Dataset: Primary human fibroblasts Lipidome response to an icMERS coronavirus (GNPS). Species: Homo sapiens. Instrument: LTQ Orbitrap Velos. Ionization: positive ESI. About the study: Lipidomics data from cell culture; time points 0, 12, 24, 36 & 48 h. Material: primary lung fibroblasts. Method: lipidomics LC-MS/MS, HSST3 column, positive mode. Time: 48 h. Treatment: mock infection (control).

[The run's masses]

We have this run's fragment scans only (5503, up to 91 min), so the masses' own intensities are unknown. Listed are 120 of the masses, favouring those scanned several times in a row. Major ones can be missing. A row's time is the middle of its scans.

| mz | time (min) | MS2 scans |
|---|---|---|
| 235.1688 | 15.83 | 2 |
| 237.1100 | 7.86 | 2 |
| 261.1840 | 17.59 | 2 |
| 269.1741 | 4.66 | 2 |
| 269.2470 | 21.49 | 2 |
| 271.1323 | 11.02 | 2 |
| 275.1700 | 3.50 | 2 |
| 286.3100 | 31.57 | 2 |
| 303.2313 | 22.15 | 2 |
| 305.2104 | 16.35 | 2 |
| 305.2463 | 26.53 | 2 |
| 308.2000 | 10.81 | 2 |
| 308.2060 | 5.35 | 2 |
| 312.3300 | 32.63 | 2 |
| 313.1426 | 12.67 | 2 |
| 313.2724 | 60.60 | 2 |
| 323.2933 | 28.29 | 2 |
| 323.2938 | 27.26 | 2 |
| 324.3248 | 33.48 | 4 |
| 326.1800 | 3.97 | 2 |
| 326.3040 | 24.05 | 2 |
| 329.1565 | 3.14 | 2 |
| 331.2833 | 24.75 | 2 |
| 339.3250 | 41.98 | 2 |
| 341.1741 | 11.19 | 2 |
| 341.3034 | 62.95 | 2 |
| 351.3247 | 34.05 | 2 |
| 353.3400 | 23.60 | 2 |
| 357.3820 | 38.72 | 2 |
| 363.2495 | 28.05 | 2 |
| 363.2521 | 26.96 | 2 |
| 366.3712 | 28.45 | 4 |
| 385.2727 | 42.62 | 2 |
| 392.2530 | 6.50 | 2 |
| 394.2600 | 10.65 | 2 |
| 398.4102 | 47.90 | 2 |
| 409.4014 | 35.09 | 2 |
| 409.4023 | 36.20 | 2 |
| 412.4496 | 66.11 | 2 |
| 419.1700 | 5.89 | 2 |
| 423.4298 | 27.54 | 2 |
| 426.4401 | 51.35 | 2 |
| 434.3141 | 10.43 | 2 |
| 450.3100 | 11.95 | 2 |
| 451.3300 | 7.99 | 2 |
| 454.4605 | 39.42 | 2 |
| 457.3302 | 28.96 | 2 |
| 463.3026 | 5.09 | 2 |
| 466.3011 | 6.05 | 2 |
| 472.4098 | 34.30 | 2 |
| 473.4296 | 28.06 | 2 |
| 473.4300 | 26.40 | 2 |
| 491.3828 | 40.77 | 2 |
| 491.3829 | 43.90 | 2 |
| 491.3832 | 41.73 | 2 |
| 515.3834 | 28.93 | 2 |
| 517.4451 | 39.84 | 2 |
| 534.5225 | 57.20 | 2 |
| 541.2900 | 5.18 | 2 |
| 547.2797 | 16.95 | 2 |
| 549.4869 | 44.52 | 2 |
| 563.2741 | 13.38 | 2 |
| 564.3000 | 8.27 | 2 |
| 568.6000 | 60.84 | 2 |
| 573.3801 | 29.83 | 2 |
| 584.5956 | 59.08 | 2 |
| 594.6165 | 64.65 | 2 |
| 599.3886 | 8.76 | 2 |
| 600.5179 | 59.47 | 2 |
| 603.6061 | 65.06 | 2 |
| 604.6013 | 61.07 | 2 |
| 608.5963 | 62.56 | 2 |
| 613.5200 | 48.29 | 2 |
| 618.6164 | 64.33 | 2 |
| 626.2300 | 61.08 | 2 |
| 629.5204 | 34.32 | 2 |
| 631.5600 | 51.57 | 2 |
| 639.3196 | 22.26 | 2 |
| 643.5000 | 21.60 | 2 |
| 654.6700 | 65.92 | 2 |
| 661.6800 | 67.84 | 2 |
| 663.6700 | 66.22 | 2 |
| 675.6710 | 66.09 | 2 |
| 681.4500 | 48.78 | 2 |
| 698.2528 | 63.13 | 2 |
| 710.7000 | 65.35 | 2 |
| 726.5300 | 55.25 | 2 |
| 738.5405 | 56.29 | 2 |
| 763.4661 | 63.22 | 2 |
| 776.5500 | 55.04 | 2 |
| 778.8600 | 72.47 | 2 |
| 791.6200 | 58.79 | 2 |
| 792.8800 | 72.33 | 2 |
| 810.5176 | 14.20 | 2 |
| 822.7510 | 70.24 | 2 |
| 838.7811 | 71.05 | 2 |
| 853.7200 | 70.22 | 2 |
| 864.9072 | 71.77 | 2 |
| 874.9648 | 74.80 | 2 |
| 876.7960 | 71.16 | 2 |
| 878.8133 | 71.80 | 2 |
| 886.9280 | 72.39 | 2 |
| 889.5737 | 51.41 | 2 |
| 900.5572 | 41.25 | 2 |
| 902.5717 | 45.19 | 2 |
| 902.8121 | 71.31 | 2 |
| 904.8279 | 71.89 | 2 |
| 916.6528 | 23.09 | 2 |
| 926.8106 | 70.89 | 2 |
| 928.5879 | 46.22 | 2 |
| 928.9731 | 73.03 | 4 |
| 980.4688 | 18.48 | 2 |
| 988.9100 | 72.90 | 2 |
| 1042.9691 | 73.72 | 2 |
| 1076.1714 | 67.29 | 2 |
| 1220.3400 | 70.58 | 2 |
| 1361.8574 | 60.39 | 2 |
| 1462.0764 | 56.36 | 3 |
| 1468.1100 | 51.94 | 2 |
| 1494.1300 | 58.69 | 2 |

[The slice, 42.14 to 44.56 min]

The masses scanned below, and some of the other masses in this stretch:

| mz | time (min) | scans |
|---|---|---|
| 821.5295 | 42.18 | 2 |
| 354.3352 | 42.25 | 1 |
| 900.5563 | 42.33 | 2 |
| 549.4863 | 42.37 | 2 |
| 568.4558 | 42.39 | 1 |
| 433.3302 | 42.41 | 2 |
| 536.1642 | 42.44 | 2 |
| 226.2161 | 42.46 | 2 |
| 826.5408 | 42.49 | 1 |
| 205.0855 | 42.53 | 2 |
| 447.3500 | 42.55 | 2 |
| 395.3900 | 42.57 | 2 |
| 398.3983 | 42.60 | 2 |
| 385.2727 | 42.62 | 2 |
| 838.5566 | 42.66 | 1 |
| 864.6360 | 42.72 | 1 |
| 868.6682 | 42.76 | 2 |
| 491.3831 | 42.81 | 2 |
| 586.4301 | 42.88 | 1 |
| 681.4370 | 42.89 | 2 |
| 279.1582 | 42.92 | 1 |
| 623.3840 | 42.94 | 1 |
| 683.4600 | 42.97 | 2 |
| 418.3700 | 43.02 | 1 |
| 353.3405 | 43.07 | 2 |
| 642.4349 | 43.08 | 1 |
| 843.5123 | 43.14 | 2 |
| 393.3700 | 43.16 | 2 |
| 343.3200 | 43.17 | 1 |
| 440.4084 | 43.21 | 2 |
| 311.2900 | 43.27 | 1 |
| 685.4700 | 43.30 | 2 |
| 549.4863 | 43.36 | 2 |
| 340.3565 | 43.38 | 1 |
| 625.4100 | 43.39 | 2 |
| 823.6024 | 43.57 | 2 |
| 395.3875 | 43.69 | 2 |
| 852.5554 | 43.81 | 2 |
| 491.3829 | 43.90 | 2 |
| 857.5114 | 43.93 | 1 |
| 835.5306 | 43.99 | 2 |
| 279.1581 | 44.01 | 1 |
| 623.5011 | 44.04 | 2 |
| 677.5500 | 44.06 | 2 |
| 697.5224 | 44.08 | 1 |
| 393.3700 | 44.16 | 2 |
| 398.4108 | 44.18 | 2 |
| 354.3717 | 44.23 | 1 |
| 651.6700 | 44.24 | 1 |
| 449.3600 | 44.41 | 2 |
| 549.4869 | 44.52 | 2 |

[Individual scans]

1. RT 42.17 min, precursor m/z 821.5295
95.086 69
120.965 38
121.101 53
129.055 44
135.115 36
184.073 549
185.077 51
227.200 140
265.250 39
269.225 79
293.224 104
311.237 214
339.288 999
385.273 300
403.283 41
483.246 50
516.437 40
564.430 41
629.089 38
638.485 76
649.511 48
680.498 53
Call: Low-mass fragments fit 121.101 C9H13+, 95.086 C7H11+.

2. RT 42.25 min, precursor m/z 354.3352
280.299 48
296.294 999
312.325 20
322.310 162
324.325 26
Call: Ion C22H44NO2+, likely [M+H]+ of C22H43NO2; structure open. Confidence 0.82.
Assigned peaks: m/z 322.310 C21H40NO+ loss of CH4O | m/z 296.294 C19H38NO+ loss of C3H6O | m/z 280.299 C19H38N+ loss of C3H6O2

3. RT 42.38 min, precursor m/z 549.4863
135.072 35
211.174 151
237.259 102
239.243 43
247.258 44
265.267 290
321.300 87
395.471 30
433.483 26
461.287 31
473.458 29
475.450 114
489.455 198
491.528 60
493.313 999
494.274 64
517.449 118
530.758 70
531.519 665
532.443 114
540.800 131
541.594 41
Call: Best ion formula, uncertain: C35H65O4+. This scan alone may not settle the call. Much of the strong signal is not assigned to this ion.

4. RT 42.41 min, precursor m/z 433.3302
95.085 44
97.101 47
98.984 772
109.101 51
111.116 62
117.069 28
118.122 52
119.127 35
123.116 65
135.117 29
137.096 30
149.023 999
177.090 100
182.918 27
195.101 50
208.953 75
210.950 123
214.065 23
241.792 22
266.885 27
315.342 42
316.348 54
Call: Best ion formula, uncertain: C27H45O4+. Confidence 0.58.
Assigned peaks: m/z 195.101 C11H15O3+ | m/z 177.090 C11H13O2+ | m/z 149.023 C8H5O3+ | m/z 123.116 C9H15+ | m/z 111.116 C8H15+ | m/z 109.101 C8H13+ | m/z 97.101 C7H13+ | m/z 95.085 C7H11+
Ranked candidates for C27H44O4 [M+H]+: 2-O-decyl 1-O-nonyl benzene-1,2-dicarboxylate, CCCCCCCCCCOC(=O)c1ccccc1C(=O)OCCCCCCCCC (0.16) | not listed (0.84)

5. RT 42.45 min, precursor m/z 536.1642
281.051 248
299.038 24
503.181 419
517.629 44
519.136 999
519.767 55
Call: Likely siloxane background ion. This scan alone may not settle the call. Confidence 0.93.

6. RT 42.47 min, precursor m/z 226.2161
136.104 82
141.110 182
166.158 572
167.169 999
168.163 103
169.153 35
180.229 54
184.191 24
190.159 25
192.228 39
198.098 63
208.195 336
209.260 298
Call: Best ion formula, uncertain: C14H28NO+. This scan alone may not settle the call. Much of the strong signal is not assigned to this ion.

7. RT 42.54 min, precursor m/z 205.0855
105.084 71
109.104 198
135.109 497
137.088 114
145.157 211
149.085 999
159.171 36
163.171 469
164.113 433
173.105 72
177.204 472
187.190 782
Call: Best ion formula, uncertain: C12H13O3+. This scan alone may not settle the call. Much of the strong signal is not assigned to this ion.

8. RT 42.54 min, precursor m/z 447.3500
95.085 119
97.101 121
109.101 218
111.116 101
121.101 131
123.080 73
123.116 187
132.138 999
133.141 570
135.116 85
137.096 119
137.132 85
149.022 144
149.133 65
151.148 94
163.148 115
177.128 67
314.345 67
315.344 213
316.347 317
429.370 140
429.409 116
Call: Low-mass fragments fit 163.148 C12H19+, 151.148 C11H19+, 149.133 C11H17+, 137.132 C10H17+, 135.116 C10H15+, 132.138 C7H18NO+, 123.116 C9H15+, 123.080 C8H11O+, 121.101 C9H13+, 111.116 C8H15+, 109.101 C8H13+, 97.101 C7H13+, 95.085 C7H11+.

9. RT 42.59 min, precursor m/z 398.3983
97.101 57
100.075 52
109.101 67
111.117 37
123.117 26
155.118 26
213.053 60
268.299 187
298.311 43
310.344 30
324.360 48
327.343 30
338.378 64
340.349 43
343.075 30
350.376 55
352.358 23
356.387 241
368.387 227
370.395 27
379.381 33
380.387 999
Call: Ion C25H52NO2+, likely [M+H]+ of C25H51NO2; structure open. Confidence 0.88.
Assigned peaks: m/z 380.387 C25H50NO+ loss of H2O | m/z 368.387 C24H50NO+ loss of CH2O | m/z 356.387 C23H50NO+ loss of C2H2O | m/z 350.376 C24H48N+ loss of CH4O2 | m/z 338.378 C23H48N+ loss of C2H4O2 | m/z 298.311 C19H40NO+ | m/z 268.299 C18H38N+ | m/z 109.101 C8H13+ | m/z 100.075 C5H10NO+ | m/z 97.101 C7H13+

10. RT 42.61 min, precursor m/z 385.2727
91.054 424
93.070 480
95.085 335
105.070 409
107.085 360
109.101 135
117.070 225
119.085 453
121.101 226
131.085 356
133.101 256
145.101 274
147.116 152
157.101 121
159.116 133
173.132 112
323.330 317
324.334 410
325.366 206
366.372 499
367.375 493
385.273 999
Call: Ion formula C25H37O3+; adduct and structure open. Confidence 1.00.
Assigned peaks: m/z 385.273 C25H37O3+ precursor | m/z 173.132 C13H17+ | m/z 159.116 C12H15+ | m/z 157.101 C12H13+ | m/z 147.116 C11H15+ | m/z 145.101 C11H13+ | m/z 133.101 C10H13+ | m/z 131.085 C10H11+ | m/z 121.101 C9H13+ | m/z 119.085 C9H11+ | m/z 117.070 C9H9+ | m/z 109.101 C8H13+ | m/z 107.085 C8H11+ | m/z 105.070 C8H9+ | m/z 95.085 C7H11+ | m/z 93.070 C7H9+ | m/z 91.054 C7H7+

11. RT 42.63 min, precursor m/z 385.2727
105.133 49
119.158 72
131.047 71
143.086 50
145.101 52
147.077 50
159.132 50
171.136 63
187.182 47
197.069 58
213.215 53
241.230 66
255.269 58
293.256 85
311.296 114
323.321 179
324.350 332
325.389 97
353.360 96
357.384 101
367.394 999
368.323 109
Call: Ion formula C25H37O3+; adduct and structure open. This scan alone may not settle the call. Much of the strong signal is not assigned to this ion.

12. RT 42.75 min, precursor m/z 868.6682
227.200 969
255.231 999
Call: Ion C46H94NO13+, likely [M+NH4]+ of C46H90O13; structure open. Confidence 0.93. Class: Glycerolipids.
Assigned peaks: m/z 255.231 C16H31O2+ | m/z 227.200 C14H27O2+
Ranked candidates for C46H90O13 [M+NH4]+: CCCCCCCCCCCCCC(=O)OCCOCCOCCOCCOCCOCCOCCOCCOCCOCCOC(=O)CCCCCCCCCCC (in silico) (0.22) | not listed (0.78)

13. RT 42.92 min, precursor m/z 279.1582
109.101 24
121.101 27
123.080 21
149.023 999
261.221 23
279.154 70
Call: Dibutyl phthalate, C16H22O4, [M+H]+, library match (level 2). SMILES CCCCOC(=O)c1ccccc1C(=O)OCCCC A positional isomer or stereoisomer could give the same spectrum. (Benzene and substituted derivatives).
Assigned peaks: m/z 149.023 C8H5O3+ | m/z 123.080 C8H11O+ | m/z 121.101 C9H13+ | m/z 109.101 C8H13+

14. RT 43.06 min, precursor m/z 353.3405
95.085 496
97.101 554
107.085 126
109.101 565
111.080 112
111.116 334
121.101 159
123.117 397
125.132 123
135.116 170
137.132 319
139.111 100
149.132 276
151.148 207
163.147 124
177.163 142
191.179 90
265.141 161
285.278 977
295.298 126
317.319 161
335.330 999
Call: Ion C23H45O2+, likely [M+H]+ of C23H44O2; structure open. Confidence 0.83.
Assigned peaks: m/z 335.330 C23H43O+ loss of H2O | m/z 317.319 C23H41+ loss of 2 H2O | m/z 295.298 C20H39O+ loss of C3H6O | m/z 285.278 C18H37O2+ loss of C5H8 | m/z 191.179 C14H23+ | m/z 177.163 C13H21+ | m/z 163.147 C12H19+ | m/z 151.148 C11H19+ | m/z 149.132 C11H17+ | m/z 139.111 C9H15O+ | m/z 137.132 C10H17+ | m/z 135.116 C10H15+ | m/z 125.132 C9H17+ | m/z 123.117 C9H15+ | m/z 121.101 C9H13+ | m/z 111.116 C8H15+ | m/z 111.080 C7H11O+ | m/z 109.101 C8H13+ | m/z 107.085 C8H11+ | m/z 97.101 C7H13+ | m/z 95.085 C7H11+

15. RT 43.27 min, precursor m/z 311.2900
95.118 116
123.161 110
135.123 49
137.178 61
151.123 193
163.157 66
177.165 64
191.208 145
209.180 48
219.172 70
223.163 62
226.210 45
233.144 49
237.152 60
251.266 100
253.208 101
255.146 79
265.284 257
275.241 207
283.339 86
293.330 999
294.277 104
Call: Precursor loses CH2O2 to 265.284.

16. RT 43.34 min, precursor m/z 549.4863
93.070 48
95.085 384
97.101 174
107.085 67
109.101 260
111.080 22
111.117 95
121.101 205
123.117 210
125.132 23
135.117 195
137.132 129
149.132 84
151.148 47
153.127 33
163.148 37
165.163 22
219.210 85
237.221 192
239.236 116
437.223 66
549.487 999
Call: Ion formula C35H65O4+; adduct and structure open. Confidence 0.99. Class: Glycerolipids.
Assigned peaks: m/z 549.487 C35H65O4+ precursor | m/z 239.236 C16H31O+ | m/z 237.221 C16H29O+ | m/z 219.210 C16H27+ | m/z 165.163 C12H21+ | m/z 163.148 C12H19+ | m/z 153.127 C10H17O+ | m/z 151.148 C11H19+ | m/z 149.132 C11H17+ | m/z 137.132 C10H17+ | m/z 135.117 C10H15+ | m/z 125.132 C9H17+ | m/z 123.117 C9H15+ | m/z 121.101 C9H13+ | m/z 111.117 C8H15+ | m/z 111.080 C7H11O+ | m/z 109.101 C8H13+ | m/z 107.085 C8H11+ | m/z 97.101 C7H13+ | m/z 95.085 C7H11+ | m/z 93.070 C7H9+

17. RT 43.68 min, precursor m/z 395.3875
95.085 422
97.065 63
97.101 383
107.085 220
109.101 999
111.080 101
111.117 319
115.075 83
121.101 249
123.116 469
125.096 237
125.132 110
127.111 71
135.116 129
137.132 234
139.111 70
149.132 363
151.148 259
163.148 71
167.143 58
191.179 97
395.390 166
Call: Ion C26H51O2+, likely [M+H]+ of C26H50O2; structure open. Confidence 0.77.
Assigned peaks: m/z 395.390 C26H51O2+ precursor | m/z 191.179 C14H23+ | m/z 167.143 C11H19O+ | m/z 163.148 C12H19+ | m/z 151.148 C11H19+ | m/z 149.132 C11H17+ | m/z 139.111 C9H15O+ | m/z 137.132 C10H17+ | m/z 135.116 C10H15+ | m/z 127.111 C8H15O+ | m/z 125.132 C9H17+ | m/z 125.096 C8H13O+ | m/z 123.116 C9H15+ | m/z 121.101 C9H13+ | m/z 115.075 C6H11O2+ | m/z 111.117 C8H15+ | m/z 111.080 C7H11O+ | m/z 109.101 C8H13+ | m/z 107.085 C8H11+ | m/z 97.101 C7H13+ | m/z 97.065 C6H9O+ | m/z 95.085 C7H11+

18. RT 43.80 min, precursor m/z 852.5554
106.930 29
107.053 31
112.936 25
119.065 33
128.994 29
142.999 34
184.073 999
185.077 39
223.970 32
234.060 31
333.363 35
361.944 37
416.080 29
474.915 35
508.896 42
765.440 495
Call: Level 3: PC 42:11 | C50H78NO8P | [M+H]+.
Assigned peaks: m/z 184.073 C5H15NO4P+

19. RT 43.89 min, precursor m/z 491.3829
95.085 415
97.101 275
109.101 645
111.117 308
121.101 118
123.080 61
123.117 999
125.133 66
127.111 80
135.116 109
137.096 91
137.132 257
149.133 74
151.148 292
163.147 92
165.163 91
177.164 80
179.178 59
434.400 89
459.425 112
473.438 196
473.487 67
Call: Formula only (level 4): C29H50N2O4, [M+H]+.
Assigned peaks: m/z 177.164 C13H21+ | m/z 165.163 C12H21+ | m/z 163.147 C12H19+ | m/z 151.148 C11H19+ | m/z 149.133 C11H17+ | m/z 137.132 C10H17+ | m/z 137.096 C9H13O+ | m/z 135.116 C10H15+ | m/z 127.111 C8H15O+ | m/z 125.133 C9H17+ | m/z 123.117 C9H15+ | m/z 123.080 C8H11O+ | m/z 121.101 C9H13+ | m/z 111.117 C8H15+ | m/z 109.101 C8H13+ | m/z 97.101 C7H13+ | m/z 95.085 C7H11+

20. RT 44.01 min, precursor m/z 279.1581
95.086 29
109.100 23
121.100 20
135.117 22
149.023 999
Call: [M+H]+, C16H22O4, C(=O)(OCCCC)c1ccccc1C(=O)OCCCC, Dibutyl phthalate [level 2] Stereochemistry is not determined. Compound class: Benzenoids > Benzene and substituted derivatives.
Assigned peaks: m/z 149.023 C8H5O3+ | m/z 135.117 C10H15+ | m/z 121.100 C9H13+ | m/z 109.100 C8H13+ | m/z 95.086 C7H11+

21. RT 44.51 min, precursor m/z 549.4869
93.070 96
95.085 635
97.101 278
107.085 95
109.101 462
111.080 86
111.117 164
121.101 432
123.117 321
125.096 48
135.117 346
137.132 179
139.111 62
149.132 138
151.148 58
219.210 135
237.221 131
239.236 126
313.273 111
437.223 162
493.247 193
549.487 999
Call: Ion C35H65O4+, likely [M+H-H2O]+ of C35H66O5; structure open. Confidence 0.91. Class: Glycerolipids.
Assigned peaks: m/z 549.487 C35H65O4+ precursor | m/z 313.273 C19H37O3+ | m/z 239.236 C16H31O+ | m/z 237.221 C16H29O+ | m/z 219.210 C16H27+ | m/z 151.148 C11H19+ | m/z 149.132 C11H17+ | m/z 139.111 C9H15O+ | m/z 137.132 C10H17+ | m/z 135.117 C10H15+ | m/z 125.096 C8H13O+ | m/z 123.117 C9H15+ | m/z 121.101 C9H13+ | m/z 111.117 C8H15+ | m/z 111.080 C7H11O+ | m/z 109.101 C8H13+ | m/z 107.085 C8H11+ | m/z 97.101 C7H13+ | m/z 95.085 C7H11+ | m/z 93.070 C7H9+

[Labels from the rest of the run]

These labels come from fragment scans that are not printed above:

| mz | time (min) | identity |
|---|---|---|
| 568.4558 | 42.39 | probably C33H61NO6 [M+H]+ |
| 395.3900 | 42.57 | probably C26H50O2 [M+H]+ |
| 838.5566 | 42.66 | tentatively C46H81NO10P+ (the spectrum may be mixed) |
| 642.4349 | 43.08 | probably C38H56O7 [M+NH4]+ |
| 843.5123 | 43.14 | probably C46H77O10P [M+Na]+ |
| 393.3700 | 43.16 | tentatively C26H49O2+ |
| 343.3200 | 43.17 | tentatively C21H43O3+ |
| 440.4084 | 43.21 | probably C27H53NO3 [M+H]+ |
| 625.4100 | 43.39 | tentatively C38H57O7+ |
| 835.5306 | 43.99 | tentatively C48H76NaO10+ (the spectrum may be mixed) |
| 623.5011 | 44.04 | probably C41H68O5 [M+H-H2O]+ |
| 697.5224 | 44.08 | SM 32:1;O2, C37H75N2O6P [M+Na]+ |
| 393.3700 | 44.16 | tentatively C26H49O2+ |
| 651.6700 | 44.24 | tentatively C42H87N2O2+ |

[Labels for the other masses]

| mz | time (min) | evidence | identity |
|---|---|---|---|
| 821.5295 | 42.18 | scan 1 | unknown |
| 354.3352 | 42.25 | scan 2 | probably C22H43NO2 [M+H]+ |
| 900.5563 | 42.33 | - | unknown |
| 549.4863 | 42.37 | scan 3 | tentatively C35H65O4+ (the spectrum may be mixed) |
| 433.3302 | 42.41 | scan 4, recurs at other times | tentatively C27H45O4+ (perhaps background, or a peak's tail) |
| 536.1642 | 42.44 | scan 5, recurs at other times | probably a siloxane background ion (perhaps background, or a peak's tail) |
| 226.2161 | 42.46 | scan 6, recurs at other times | tentatively C14H28NO+ (the spectrum may be mixed) (perhaps background, or a peak's tail) |
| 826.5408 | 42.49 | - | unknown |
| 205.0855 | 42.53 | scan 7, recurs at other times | tentatively C12H13O3+ (the spectrum may be mixed) (perhaps background, or a peak's tail) |
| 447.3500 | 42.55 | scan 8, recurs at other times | unknown (perhaps background, or a peak's tail) |
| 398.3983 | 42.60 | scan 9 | probably C25H51NO2 [M+H]+ |
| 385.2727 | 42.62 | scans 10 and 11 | C25H37O3+ |
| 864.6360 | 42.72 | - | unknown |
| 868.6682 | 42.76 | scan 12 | probably C46H90O13 [M+NH4]+ |
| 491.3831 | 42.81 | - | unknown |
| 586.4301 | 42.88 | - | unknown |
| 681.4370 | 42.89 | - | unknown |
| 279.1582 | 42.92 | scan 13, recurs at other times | putatively Dibutyl phthalate or an isomer, C16H22O4 [M+H]+, usually a lab contaminant (perhaps background, or a peak's tail) |
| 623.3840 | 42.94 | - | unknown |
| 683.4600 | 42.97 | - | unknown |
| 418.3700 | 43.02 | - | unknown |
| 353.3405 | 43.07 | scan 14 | probably C23H44O2 [M+H]+ |
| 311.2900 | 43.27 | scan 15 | unknown |
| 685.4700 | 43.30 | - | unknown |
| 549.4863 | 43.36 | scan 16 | C35H65O4+ |
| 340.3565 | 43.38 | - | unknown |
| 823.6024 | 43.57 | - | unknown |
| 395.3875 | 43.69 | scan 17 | probably C26H50O2 [M+H]+ |
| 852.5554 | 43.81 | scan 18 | PC 42:11, C50H78NO8P [M+H]+ |
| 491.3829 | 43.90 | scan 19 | probably C29H50N2O4 [M+H]+ |
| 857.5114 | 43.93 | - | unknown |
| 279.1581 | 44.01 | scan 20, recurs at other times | putatively Dibutyl phthalate or an isomer, C16H22O4 [M+H]+, usually a lab contaminant (perhaps background, or a peak's tail) |
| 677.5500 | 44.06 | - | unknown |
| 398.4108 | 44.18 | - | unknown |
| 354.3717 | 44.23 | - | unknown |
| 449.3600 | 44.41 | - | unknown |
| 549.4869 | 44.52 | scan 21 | probably C35H66O5 [M+H-H2O]+ |